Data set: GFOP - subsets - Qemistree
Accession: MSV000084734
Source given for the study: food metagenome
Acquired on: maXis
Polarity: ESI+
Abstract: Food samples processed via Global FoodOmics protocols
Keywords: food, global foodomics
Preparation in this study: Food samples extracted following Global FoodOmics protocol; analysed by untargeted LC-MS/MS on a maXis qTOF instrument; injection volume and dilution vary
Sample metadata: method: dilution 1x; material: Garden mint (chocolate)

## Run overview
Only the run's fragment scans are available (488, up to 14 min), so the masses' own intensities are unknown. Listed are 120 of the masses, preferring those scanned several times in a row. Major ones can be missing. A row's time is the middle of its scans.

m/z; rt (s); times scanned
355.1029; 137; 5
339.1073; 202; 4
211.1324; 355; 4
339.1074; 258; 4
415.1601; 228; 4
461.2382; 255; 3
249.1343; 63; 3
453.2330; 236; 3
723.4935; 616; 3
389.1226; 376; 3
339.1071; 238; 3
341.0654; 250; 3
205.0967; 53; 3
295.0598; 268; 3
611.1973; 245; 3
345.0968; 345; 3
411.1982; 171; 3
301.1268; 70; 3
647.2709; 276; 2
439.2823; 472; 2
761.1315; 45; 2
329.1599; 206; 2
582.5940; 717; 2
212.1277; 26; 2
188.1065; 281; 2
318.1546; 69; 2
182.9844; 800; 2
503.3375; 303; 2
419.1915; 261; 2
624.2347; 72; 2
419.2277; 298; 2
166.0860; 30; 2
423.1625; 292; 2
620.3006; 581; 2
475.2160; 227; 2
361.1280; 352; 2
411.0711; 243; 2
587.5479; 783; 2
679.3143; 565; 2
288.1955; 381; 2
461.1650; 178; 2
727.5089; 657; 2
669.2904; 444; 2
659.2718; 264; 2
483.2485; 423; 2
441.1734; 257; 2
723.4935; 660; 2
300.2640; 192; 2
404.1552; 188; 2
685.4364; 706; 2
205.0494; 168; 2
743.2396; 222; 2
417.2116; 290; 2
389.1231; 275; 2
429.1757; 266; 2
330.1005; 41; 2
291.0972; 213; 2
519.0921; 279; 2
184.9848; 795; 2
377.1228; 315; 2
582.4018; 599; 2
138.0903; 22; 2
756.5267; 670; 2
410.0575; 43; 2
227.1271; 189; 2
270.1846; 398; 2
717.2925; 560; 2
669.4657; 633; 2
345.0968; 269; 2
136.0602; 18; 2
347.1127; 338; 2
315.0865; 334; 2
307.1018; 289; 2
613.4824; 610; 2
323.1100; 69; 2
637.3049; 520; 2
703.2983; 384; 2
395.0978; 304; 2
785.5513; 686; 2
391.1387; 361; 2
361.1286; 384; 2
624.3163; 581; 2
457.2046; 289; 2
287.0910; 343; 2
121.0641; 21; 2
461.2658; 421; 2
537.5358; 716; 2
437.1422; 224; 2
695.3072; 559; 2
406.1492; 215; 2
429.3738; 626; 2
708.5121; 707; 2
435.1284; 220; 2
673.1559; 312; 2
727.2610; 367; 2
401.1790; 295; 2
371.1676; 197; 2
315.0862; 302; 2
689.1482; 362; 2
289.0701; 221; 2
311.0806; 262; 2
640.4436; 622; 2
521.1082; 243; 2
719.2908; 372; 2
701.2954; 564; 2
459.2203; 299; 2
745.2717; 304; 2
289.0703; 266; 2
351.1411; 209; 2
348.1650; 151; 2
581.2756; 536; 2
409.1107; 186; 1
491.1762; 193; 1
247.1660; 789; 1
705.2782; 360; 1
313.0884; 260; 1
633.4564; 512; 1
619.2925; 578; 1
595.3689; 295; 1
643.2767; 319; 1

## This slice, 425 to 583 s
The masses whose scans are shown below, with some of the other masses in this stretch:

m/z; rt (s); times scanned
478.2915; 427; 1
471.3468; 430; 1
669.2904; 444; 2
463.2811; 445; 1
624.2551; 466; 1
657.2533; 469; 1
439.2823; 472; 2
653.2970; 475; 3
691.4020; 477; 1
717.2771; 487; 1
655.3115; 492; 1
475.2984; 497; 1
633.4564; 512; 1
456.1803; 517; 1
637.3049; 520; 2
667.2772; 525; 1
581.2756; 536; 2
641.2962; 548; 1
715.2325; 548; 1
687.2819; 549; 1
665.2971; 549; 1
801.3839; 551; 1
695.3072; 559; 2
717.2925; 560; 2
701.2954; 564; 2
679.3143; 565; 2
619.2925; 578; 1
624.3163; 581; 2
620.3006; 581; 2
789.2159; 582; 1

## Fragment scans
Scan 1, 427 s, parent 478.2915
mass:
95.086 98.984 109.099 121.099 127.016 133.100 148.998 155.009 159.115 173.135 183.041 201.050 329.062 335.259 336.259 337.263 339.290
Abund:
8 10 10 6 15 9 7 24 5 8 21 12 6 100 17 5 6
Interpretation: Tentatively CCC=CCC=CCC=CCCCCCCCC(=O)OCC(O)COP(=O)(O)OCC or a related isomer (C23H41O7P, [M+NH4]+).
Peak assignments:
- 339.290 C21H39O3+
- 335.259 C21H35O3+
- 201.050 C5H14O6P+
- 183.041 C5H12O5P+
- 155.009 C3H8O5P+
- 133.100 C10H13+
- 127.016 C2H8O4P+
- 98.984 H4O4P+
- 95.086 C7H11+

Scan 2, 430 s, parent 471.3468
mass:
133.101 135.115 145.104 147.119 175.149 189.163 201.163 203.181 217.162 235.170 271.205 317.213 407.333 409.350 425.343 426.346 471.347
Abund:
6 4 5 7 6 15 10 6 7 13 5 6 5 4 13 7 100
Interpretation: [M+H]+ of C30H46O4; best candidate, uncertain: enoxolone, CC1(C(=O)O)CCC2(C)CCC3(C)C(=CC(=O)C4C5(C)CCC(O)C(C)(C)C5CCC43C)C2C1.
Peak assignments:
- 471.347 precursor
- 426.346 C29H46O2+•
- 425.343 C29H45O2+ (CH2O2 lost)
- 271.205 C19H27O+
- 235.170 C15H23O2+
- 201.163 C15H21+
- 189.163 C14H21+
- 133.101 C10H13+
Structure candidates for C30H46O4 [M+H]+, most likely first:
- 0.56 enoxolone, CC1(C(=O)O)CCC2(C)CCC3(C)C(=CC(=O)C4C5(C)CCC(O)C(C)(C)C5CCC43C)C2C1
- 0.07 Obtusilin, CC1CCC2(C(=O)O)CCC3(C)C(=CC(=O)C4C5(C)CCC(O)C(C)(C)C5CCC43C)C2C1C
- 0.05 CC1(C)CCC2(C(=O)O)CCC3(C)C(=CC(=O)C4C5(C)CCC(O)C(C)(C)C5CCC43C)C2C1
- 0.32 not listed

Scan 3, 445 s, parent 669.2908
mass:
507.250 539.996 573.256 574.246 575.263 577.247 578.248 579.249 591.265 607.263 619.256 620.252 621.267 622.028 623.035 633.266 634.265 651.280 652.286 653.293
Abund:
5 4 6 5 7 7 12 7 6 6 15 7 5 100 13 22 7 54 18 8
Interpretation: Best ion formula, uncertain: C36H45O12+.

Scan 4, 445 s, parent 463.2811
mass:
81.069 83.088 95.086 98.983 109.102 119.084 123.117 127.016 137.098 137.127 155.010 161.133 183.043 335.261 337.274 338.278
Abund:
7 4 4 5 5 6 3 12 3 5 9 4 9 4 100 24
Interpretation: Tentatively CCCCCC=CCC=CCCCCCCCC(=O)OCC(O)COP(=O)(O)OCC or a related isomer (C23H43O7P, [M+H]+). Class: Glycerophospholipids.
Peak assignments:
- 337.274 C21H37O3+
- 183.043 C12H7O2+
- 161.133 C12H17+
- 155.010 C3H8O5P+
- 127.016 C2H8O4P+
- 119.084 C9H11+
- 109.102 C8H13+
- 98.983 H4O4P+
- 95.086 C7H11+
- 81.069 C6H9+
Structure candidates for C23H43O7P [M+H]+, most likely first:
- 0.41 CCCCCC=CCC=CCCCCCCCC(=O)OCC(O)COP(=O)(O)OCC
- 0.05 CCCCCC=CCC=CCCCCCCCC(=O)OC(CO)COP(=O)(O)OCC (in silico)
- 0.54 not listed

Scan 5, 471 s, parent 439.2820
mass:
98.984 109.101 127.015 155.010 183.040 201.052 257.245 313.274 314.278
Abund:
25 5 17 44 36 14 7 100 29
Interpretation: Tentatively CCCCCCCCCCCCCCCC(=O)OCC(O)COP(=O)(O)OCC or a related isomer (C21H43O7P, [M+H]+).
Peak assignments:
- 313.274 C19H37O3+
- 257.245 C16H33O2+
- 201.052 C5H14O6P+
- 183.040 C5H12O5P+
- 155.010 C3H8O5P+
- 127.015 C2H8O4P+
- 109.101 C8H13+
- 98.984 H4O4P+

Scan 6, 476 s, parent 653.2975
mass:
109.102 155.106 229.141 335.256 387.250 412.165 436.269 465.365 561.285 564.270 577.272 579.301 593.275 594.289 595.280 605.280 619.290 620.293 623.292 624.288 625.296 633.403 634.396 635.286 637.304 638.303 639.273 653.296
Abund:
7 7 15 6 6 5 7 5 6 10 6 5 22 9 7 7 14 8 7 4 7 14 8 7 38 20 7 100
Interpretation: Best ion formula, uncertain: C37H41N4O7+.

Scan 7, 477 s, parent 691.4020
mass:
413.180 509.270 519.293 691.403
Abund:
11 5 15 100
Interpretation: Best ion formula, uncertain: C36H60NaO11+.

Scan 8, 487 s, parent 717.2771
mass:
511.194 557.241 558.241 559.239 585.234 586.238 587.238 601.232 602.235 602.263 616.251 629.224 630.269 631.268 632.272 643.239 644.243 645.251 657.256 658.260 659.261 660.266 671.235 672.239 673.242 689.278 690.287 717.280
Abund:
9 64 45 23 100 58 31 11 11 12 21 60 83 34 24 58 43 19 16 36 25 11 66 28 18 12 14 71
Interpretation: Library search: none. No confident formula. Neutral losses: CO to 689.278, C2H6O to 671.235, C2H4O2 to 657.256, C5H8O4 to 585.234.

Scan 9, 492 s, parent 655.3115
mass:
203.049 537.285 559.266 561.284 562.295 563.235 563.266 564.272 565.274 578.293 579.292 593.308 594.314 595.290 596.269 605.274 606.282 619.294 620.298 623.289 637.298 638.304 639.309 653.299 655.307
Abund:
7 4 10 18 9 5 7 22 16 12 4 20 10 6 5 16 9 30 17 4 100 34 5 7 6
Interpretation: C37H43N4O7+; most likely C37H42N4O7 as [M+H]+. No structure assigned.
Peak assignments:
- 655.307 precursor
- 638.304 C37H42N4O6+•
- 637.298 C37H41N4O6+ (H2O lost)
- 623.289 C36H39N4O6+ (CH4O lost)
- 620.298 C37H40N4O5+•
- 619.294 C37H39N4O5+ (2 H2O lost)
- 605.274 C36H37N4O5+
- 595.290 C35H39N4O5+ (C2H4O2 lost)
- 594.314 C36H42N4O4+•
- 565.274 C31H39N3O7+•
- 563.266 C34H35N4O4+ (C3H8O3 lost)

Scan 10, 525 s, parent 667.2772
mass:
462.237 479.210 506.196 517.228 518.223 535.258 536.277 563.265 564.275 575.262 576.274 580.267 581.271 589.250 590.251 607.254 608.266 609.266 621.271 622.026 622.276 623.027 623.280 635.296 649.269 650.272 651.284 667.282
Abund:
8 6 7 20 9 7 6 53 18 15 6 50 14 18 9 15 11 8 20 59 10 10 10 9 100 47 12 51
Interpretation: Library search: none. No confident formula. Neutral losses: CH2O2 to 621.271, C2H4O2 to 607.254.

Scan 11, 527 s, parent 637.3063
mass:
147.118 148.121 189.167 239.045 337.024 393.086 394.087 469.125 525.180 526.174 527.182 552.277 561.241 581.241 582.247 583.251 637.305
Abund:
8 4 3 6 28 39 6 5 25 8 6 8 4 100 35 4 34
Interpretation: Best ion formula, uncertain: C33H51O8P2+.
Peak assignments:
- 637.305 precursor
- 582.247 C29H44O8P2+•
- 581.241 C29H43O8P2+ (C4H8 lost)
- 525.180 C25H35O8P2+
- 393.086 C15H23O8P2+
Structure candidates for C33H50O8P2 [M+H]+, most likely first:
- 0.47 CC(C)(C)c1ccc(OP2(=O)OCC3(CO2)COP(=O)(Oc2ccc(C(C)(C)C)cc2C(C)(C)C)OC3)c(C(C)(C)C)c1
- 0.53 not listed

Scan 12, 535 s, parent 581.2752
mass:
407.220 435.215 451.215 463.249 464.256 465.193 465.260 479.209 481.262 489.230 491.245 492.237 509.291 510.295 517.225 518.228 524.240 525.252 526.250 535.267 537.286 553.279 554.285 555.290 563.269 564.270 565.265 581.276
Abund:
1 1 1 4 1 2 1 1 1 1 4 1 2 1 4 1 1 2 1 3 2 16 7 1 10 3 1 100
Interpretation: C34H37N4O5+; most likely C34H36N4O5 as [M+H]+. No structure assigned.
Peak assignments:
- 581.276 precursor
- 553.279 C33H37N4O4+ (CO lost)
- 537.286 C33H37N4O3+ (CO2 lost)
- 535.267 C33H35N4O3+ (CH2O2 lost)
- 525.252 C33H35NO5+•
- 524.240 C33H34NO5+ (CH3N3 lost)
- 517.225 C32H29N4O3+
- 509.291 C32H37N4O2+ (C2O3 lost)
- 491.245 C31H31N4O2+ (C3H6O3 lost)
- 489.230 C31H29N4O2+ (C3H8O3 lost)
- 481.262 C30H33N4O2+
- 479.209 C29H27N4O3+
Structure candidates for C34H36N4O5 [M+H]+, most likely first:
- 0.04 C=CC1=C(C)c2cc3nc(c4c5[nH]c(cc6[nH]c(cc1n2)C(C)C6CC)c(C)c5C(=O)OC4=O)C(CCC(=O)OC)C3C
- 0.04 CCC1=C(C=O)c2cc3[nH]c(c(C)c4nc(c5c6[nH]c(cc1n2)c(C)c6C(O)=C5)C(CCC(=O)O)C4C)c(C)c3C(C)O
- 0.04 C=Cc1c2[nH]c(c1C)C=C1NC(=C3CC(=O)OC(=O)c4c3[nH]c(c4C)C=c3[nH]c(c(C)c3CC)=C2)C(CCC(=O)O)C1C
- 0.88 not listed

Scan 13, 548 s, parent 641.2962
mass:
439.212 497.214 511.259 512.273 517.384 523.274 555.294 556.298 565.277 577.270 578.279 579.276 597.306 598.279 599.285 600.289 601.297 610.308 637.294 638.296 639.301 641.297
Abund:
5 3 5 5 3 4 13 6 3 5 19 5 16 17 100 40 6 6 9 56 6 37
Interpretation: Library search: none. No confident formula. Neutral losses: C2H2O to 599.285, CO2 to 597.306, C3H2O3 to 555.294.

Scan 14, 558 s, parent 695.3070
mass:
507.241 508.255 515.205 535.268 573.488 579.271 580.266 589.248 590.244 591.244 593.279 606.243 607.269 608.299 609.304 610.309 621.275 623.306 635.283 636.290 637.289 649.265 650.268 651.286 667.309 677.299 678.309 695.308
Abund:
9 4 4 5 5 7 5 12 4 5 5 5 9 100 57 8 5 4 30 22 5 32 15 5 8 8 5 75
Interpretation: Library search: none. Tentative formulas, best first: C39H43N4O8+, score 0.15. Neutral losses: C2H6O to 649.265, C2H4O2 to 635.283, C3H2O3 to 609.304.

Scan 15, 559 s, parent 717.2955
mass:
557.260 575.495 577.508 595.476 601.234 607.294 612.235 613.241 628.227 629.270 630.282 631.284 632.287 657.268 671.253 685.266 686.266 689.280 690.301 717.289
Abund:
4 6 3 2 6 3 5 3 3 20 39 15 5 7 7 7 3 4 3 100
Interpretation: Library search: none. No confident formula. Neutral losses: CH4O to 685.266, C2H6O to 671.253.

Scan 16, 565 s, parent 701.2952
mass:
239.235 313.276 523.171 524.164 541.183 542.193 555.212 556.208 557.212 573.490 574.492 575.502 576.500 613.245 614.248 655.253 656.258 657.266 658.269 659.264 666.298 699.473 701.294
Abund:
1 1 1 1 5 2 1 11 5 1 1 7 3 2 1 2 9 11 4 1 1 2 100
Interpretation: Best ion formula, uncertain: C39H42N4NaO7+. Another ion of the same compound would help confirm this.
Peak assignments:
- 701.294 precursor
- 655.253 C37H36N4NaO6+ (C2H6O lost)
- 541.183 C31H26N4NaO4+
- 524.164 C29H27NNaO7+

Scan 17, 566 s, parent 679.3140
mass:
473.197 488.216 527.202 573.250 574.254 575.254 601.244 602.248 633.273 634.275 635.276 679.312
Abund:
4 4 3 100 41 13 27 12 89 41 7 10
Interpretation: C39H43N4O7+; most likely C39H42N4O7 as [M+H]+. No structure assigned.
Peak assignments:
- 679.312 precursor
- 633.273 C37H37N4O6+ (C2H6O lost)
- 601.244 C36H33N4O5+
- 573.250 C35H33N4O4+

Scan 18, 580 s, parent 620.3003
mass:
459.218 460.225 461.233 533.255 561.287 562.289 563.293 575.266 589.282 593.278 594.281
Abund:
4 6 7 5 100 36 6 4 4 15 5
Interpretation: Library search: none. Tentative formulas, best first: C39H42NO6+, score 0.14.

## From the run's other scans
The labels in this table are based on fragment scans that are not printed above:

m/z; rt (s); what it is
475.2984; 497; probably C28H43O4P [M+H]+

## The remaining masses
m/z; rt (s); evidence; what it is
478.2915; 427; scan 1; tentatively CCC=CCC=CCC=CCCCCCCCC(=O)OCC(O)COP(=O)(O)OCC or an isomer, C23H41O7P [M+NH4]+
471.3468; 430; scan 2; tentatively enoxolone, C30H46O4 [M+H]+
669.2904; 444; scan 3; tentatively C36H45O12+
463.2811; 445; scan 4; tentatively CCCCCC=CCC=CCCCCCCCC(=O)OCC(O)COP(=O)(O)OCC or an isomer, C23H43O7P [M+H]+
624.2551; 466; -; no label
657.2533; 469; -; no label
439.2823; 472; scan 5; tentatively CCCCCCCCCCCCCCCC(=O)OCC(O)COP(=O)(O)OCC or an isomer, C21H43O7P [M+H]+
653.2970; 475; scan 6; tentatively C37H41N4O7+
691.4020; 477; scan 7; tentatively C36H60NaO11+
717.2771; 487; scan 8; no label
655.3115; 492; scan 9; probably C37H42N4O7 [M+H]+
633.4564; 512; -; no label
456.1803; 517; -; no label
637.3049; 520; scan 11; tentatively C33H51O8P2+
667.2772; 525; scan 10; no label
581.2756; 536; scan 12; probably C34H36N4O5 [M+H]+
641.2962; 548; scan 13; no label
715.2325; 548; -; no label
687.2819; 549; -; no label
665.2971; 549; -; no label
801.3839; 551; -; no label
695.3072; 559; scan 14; no label
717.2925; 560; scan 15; no label
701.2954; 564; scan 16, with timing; probably [M+Na]+ of the molecule that gives 679.3143 (C39H42N4O7)
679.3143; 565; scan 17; probably C39H42N4O7 [M+H]+
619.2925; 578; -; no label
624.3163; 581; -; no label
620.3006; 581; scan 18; no label
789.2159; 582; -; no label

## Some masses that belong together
- At 565 s, 2 masses probably come from one molecule, C39H42N4O7: 679.3143 [M+H]+ and 701.2954 [M+Na]+.